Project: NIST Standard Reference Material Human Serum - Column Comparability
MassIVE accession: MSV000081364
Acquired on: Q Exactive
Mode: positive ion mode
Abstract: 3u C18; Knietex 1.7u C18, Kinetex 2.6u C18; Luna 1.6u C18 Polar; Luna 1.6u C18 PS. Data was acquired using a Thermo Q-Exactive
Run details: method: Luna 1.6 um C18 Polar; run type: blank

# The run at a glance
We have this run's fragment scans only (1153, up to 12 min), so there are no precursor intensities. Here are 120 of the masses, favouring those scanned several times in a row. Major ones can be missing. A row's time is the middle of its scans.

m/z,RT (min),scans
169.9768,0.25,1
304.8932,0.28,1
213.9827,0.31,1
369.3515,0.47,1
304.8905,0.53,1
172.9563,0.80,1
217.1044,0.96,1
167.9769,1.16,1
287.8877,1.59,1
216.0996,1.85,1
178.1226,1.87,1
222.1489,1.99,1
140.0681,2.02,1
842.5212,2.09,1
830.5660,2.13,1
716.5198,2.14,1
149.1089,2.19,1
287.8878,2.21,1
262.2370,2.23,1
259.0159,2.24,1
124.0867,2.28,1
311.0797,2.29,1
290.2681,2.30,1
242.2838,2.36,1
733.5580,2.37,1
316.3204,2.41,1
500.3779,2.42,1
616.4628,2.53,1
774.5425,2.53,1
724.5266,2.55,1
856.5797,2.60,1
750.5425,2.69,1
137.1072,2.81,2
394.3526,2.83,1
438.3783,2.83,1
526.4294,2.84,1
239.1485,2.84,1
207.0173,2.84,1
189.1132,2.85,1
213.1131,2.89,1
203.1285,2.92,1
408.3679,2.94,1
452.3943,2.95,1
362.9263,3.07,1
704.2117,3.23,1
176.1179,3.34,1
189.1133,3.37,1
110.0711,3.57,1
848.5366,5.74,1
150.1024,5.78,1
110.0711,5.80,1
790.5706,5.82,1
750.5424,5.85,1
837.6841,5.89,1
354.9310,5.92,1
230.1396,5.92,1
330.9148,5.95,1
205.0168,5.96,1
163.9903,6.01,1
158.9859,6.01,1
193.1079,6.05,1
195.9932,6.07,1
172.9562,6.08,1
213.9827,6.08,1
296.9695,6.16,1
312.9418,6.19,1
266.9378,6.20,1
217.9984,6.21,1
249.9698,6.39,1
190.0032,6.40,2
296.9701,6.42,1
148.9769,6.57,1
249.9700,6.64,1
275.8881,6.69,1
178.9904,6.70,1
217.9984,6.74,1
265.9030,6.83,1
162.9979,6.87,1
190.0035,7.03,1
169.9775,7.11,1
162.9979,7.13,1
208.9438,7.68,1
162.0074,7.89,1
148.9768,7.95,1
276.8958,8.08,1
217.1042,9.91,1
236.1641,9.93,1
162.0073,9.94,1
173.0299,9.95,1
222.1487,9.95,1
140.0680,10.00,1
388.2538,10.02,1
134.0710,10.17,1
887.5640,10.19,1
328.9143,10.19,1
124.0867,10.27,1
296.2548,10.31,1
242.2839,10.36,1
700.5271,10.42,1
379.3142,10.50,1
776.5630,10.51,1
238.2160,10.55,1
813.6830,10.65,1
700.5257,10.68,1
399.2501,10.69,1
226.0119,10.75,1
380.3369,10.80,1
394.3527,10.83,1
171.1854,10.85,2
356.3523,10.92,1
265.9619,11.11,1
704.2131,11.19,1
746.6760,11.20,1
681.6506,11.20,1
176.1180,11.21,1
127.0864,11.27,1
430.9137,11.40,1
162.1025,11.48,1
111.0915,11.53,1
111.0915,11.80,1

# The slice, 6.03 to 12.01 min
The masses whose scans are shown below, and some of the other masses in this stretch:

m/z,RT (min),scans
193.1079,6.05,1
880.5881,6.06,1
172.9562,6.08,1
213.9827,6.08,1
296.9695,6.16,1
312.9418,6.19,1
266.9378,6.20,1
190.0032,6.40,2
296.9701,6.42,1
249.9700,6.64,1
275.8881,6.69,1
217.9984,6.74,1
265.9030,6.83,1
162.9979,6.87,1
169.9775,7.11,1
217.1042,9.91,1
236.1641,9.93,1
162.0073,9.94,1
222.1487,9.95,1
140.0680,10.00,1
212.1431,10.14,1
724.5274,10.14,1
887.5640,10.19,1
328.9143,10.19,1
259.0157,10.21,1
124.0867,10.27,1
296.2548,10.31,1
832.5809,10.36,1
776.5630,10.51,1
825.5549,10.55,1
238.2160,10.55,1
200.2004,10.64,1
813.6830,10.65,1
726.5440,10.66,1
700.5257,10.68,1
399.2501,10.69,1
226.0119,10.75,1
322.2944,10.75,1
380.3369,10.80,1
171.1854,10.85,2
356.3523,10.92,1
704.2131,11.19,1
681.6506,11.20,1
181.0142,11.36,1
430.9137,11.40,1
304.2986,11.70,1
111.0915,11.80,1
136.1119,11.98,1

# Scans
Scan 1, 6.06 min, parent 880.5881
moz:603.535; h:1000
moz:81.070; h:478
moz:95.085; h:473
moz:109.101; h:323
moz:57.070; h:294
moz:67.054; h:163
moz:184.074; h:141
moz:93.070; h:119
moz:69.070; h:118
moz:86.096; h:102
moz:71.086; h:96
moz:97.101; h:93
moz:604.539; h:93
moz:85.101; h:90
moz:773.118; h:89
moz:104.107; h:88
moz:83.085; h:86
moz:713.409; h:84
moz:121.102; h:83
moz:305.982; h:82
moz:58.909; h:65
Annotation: Ion formula C45H87NO13P+; adduct and structure open. Class: Glycerophospholipids.
Fragment ions:
57.070 C4H9+
67.054 C5H7+
69.070 C5H9+
71.086 C5H11+
81.070 C6H9+
83.085 C6H11+
85.101 C6H13+
93.070 C7H9+
95.085 C7H11+
97.101 C7H13+
109.101 C8H13+
121.102 C9H13+
184.074 C5H15NO4P+
603.535 C39H71O4+

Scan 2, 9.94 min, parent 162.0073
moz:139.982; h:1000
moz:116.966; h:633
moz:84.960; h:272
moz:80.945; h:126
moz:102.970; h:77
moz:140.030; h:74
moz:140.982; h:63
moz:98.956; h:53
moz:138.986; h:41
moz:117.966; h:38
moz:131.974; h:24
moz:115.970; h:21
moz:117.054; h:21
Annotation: Likely inorganic or metal-containing ion.

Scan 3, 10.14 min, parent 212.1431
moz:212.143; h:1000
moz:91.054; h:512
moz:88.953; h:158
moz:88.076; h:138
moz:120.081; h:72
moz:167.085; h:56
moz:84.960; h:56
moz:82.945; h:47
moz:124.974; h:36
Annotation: Likely dibemethine, CN(Cc1ccccc1)Cc1ccccc1 (C15H17N, [M+H]+). Class: Benzene and substituted derivatives.
Chance of each structure:
dibemethine, CN(Cc1ccccc1)Cc1ccccc1 as [M+H]+ (0.73)
benzyl-dimethyl-phenylazanium, C[N+](C)(Cc1ccccc1)c1ccccc1 as [M]+ (0.05)
none of these (0.22)
Fragment ions:
91.054 C7H7+ benzyl/tropylium
120.081 C8H10N+ (*N(C)Cc1ccccc1)
167.085 C13H11+ loss of C2H7N
212.143 C15H18N+ precursor

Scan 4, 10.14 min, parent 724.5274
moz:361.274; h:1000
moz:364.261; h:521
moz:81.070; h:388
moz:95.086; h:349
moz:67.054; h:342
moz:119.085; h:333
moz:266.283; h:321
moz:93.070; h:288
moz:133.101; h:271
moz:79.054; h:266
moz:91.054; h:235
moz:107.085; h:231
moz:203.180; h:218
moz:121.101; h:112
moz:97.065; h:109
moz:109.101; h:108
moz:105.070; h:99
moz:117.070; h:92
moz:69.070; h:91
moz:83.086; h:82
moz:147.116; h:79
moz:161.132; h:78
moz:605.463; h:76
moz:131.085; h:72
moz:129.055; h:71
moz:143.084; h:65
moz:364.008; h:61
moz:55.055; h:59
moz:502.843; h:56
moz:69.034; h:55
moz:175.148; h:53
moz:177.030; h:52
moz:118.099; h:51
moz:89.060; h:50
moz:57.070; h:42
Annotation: Ion formula C41H75NO7P+; adduct and structure open. Class: Glycerophospholipids.
Fragment ions:
55.055 C4H7+
57.070 C4H9+
67.054 C5H7+
69.034 C4H5O+
69.070 C5H9+
79.054 C6H7+
81.070 C6H9+
83.086 C6H11+
91.054 C7H7+
93.070 C7H9+
95.086 C7H11+
97.065 C6H9O+
105.070 C8H9+
107.085 C8H11+
109.101 C8H13+
117.070 C9H9+
119.085 C9H11+
121.101 C9H13+
129.055 C6H9O3+
131.085 C10H11+
133.101 C10H13+
147.116 C11H15+
161.132 C12H17+
175.148 C13H19+
177.030 C6H10O4P+
203.180 C15H23+
266.283 C18H36N+
361.274 C23H37O3+
364.261 C18H39NO4P+

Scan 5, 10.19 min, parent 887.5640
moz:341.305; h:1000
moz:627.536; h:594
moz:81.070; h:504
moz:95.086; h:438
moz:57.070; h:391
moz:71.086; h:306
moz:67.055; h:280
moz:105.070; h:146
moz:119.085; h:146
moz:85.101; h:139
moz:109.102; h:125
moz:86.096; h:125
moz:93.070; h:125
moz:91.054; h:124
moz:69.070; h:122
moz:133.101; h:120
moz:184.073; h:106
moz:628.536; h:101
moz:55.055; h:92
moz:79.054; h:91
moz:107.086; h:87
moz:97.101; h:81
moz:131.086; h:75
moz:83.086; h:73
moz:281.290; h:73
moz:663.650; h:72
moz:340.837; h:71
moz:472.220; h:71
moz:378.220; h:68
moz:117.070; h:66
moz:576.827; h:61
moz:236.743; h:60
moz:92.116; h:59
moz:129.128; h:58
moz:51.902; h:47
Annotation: Unknown.

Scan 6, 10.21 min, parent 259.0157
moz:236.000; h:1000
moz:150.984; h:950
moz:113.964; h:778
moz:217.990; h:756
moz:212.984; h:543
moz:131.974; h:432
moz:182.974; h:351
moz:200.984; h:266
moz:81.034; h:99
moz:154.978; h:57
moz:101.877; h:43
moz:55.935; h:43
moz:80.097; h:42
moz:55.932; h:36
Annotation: Likely inorganic or metal-containing ion.

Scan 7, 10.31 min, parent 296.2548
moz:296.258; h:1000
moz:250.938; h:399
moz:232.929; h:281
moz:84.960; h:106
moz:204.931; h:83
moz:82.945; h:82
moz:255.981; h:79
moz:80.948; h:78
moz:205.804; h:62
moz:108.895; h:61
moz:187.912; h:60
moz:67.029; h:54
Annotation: Likely inorganic or metal-containing ion.

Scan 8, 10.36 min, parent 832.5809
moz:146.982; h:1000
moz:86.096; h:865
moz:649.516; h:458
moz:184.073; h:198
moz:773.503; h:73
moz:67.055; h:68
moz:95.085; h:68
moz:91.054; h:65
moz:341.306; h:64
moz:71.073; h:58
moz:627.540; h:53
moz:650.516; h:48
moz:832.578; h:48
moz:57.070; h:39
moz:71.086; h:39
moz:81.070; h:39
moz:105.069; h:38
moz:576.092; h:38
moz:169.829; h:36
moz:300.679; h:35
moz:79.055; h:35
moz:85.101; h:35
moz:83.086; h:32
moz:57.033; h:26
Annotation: C46H84NNaO8P+; most likely C46H84NO8P as [M+Na]+. No structure assigned. Class: Glycerophospholipids.
Fragment ions:
67.055 C5H7+
86.096 C5H12N+
91.054 C7H7+
95.085 C7H11+
146.982 C2H5NaO4P+
341.306 C21H41O3+
832.578 C46H84NNaO8P+ precursor

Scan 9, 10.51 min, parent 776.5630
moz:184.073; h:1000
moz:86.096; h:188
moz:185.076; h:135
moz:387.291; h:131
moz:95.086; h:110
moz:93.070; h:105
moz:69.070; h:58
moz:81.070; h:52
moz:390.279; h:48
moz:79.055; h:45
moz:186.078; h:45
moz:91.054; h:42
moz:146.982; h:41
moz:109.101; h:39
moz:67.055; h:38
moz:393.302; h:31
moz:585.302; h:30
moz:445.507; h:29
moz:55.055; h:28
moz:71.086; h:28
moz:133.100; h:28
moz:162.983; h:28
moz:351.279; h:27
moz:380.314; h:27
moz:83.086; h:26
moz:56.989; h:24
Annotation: Unknown.

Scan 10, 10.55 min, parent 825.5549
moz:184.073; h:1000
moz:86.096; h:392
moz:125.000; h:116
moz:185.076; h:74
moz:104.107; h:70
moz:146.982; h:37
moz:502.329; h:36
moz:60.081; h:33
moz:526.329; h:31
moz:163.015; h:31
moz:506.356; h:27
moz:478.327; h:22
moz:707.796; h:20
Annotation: No confident match or formula.

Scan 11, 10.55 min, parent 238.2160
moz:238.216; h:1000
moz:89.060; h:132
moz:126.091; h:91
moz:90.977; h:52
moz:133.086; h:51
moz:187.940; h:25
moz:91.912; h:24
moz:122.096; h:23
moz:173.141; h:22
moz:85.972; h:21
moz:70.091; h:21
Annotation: Best ion formula, uncertain: C15H28NO+. A better scan would help confirm this.

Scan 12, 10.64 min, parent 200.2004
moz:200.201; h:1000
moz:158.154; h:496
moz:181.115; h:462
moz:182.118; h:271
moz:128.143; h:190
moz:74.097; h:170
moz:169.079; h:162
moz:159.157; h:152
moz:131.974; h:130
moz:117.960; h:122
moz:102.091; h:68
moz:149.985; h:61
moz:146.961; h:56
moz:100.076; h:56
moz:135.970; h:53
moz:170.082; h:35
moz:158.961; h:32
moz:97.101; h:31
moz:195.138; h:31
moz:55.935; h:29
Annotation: C12H26NO+; most likely C12H25NO as [M+H]+. No structure assigned.

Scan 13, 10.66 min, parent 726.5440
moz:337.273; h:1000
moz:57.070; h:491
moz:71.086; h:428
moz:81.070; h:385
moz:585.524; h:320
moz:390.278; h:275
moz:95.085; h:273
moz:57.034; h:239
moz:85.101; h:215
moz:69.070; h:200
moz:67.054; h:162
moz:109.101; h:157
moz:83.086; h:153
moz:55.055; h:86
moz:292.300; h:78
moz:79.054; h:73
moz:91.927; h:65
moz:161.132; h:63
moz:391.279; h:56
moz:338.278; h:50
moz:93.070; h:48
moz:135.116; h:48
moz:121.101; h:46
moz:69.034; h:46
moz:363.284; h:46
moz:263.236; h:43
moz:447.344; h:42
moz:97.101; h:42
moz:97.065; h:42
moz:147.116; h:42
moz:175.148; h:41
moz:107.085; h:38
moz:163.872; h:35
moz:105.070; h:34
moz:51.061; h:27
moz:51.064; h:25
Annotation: Likely the lipid PE O-36:4 (C41H76NO7P, [M+H]+).
Fragment ions:
55.055 C4H7+
57.034 C3H5O+
57.070 C4H9+
67.054 C5H7+
69.034 C4H5O+
69.070 C5H9+
71.086 C5H11+
79.054 C6H7+
81.070 C6H9+
83.086 C6H11+
85.101 C6H13+
93.070 C7H9+
95.085 C7H11+
97.065 C6H9O+
97.101 C7H13+
109.101 C8H13+
121.101 C9H13+
135.116 C10H15+
147.116 C11H15+
161.132 C12H17+
175.148 C13H19+
263.236 C18H31O+
292.300 C20H38N+
337.273 C21H37O3+
585.524 C39H69O3+

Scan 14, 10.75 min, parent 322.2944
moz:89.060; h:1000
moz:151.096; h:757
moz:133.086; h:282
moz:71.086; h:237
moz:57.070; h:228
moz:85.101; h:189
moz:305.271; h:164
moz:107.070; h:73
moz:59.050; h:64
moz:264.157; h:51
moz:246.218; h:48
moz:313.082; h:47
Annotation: [M+NH4]+ of C17H36O4; a weak lead is 2-[2-(2-undecoxyethoxy)ethoxy]ethanol, CCCCCCCCCCCOCCOCCOCCO or something close to it. Class: Organooxygen compounds.
Fragment ions:
57.070 C4H9+
59.050 C3H7O+
71.086 C5H11+
85.101 C6H13+
107.070 C4H11O3+
151.096 C6H15O4+

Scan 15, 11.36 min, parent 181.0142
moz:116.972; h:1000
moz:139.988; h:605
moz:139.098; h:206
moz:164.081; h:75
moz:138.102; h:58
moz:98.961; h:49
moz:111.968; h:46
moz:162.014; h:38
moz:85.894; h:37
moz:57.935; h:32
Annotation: Likely inorganic or metal-containing ion.

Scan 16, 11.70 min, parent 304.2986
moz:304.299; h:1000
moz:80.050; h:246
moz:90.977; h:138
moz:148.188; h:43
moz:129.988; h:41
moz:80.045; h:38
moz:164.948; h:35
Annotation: Best ion formula, uncertain: C21H38N+. A better scan would help confirm this.

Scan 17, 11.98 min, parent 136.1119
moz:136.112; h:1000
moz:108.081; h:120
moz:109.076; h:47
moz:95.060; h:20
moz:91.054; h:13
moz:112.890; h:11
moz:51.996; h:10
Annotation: Best ion formula, uncertain: C9H14N+. This spectrum alone may not be enough to confirm it.
Fragment ions:
91.054 C7H7+ loss of C2H7N
108.081 C7H10N+ loss of C2H4
136.112 C9H14N+ precursor

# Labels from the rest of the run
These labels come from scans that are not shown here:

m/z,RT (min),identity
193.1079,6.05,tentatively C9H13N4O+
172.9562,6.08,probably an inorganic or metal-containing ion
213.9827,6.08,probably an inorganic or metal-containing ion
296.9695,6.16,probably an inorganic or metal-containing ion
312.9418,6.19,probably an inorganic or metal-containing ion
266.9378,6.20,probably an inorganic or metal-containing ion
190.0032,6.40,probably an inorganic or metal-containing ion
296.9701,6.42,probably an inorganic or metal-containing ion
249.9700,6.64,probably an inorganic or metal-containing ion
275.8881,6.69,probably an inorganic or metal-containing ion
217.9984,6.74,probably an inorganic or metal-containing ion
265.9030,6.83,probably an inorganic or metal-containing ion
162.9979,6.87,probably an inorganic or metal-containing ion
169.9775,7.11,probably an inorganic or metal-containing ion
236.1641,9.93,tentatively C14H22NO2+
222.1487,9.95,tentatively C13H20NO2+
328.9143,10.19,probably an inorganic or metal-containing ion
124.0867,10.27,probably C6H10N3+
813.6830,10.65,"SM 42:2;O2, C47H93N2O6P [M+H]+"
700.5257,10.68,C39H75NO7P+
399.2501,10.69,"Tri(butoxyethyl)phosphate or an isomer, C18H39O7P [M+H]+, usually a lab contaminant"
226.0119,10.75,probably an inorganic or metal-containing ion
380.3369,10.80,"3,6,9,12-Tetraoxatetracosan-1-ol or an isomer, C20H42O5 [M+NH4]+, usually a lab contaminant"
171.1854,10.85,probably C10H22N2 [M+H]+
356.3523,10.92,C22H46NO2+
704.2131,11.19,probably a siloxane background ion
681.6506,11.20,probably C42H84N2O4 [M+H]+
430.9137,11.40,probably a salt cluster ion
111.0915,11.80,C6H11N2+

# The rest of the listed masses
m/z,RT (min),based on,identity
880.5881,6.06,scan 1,C45H87NO13P+
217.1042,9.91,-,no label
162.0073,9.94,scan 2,probably an inorganic or metal-containing ion
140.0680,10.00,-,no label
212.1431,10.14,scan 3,"likely dibemethine, C15H17N [M+H]+"
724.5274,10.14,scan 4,C41H75NO7P+
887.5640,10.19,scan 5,no label
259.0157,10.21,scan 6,probably an inorganic or metal-containing ion
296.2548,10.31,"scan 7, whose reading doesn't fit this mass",no label
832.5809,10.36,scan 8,probably C46H84NO8P [M+Na]+
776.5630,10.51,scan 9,no label
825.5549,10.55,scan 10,no label
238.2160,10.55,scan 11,tentatively C15H28NO+
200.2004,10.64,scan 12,probably C12H25NO [M+H]+
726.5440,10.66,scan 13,"likely PE O-36:4, C41H76NO7P [M+H]+"
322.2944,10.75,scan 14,"tentatively 2-[2-(2-undecoxyethoxy)ethoxy]ethanol or an isomer, C17H36O4 [M+NH4]+, usually a lab contaminant"
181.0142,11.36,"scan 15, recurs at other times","probably an inorganic or metal-containing ion (perhaps background, or a peak's tail)"
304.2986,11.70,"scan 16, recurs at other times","tentatively C21H38N+ (perhaps background, or a peak's tail)"
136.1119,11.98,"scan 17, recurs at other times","tentatively C9H14N+ (perhaps background, or a peak's tail)"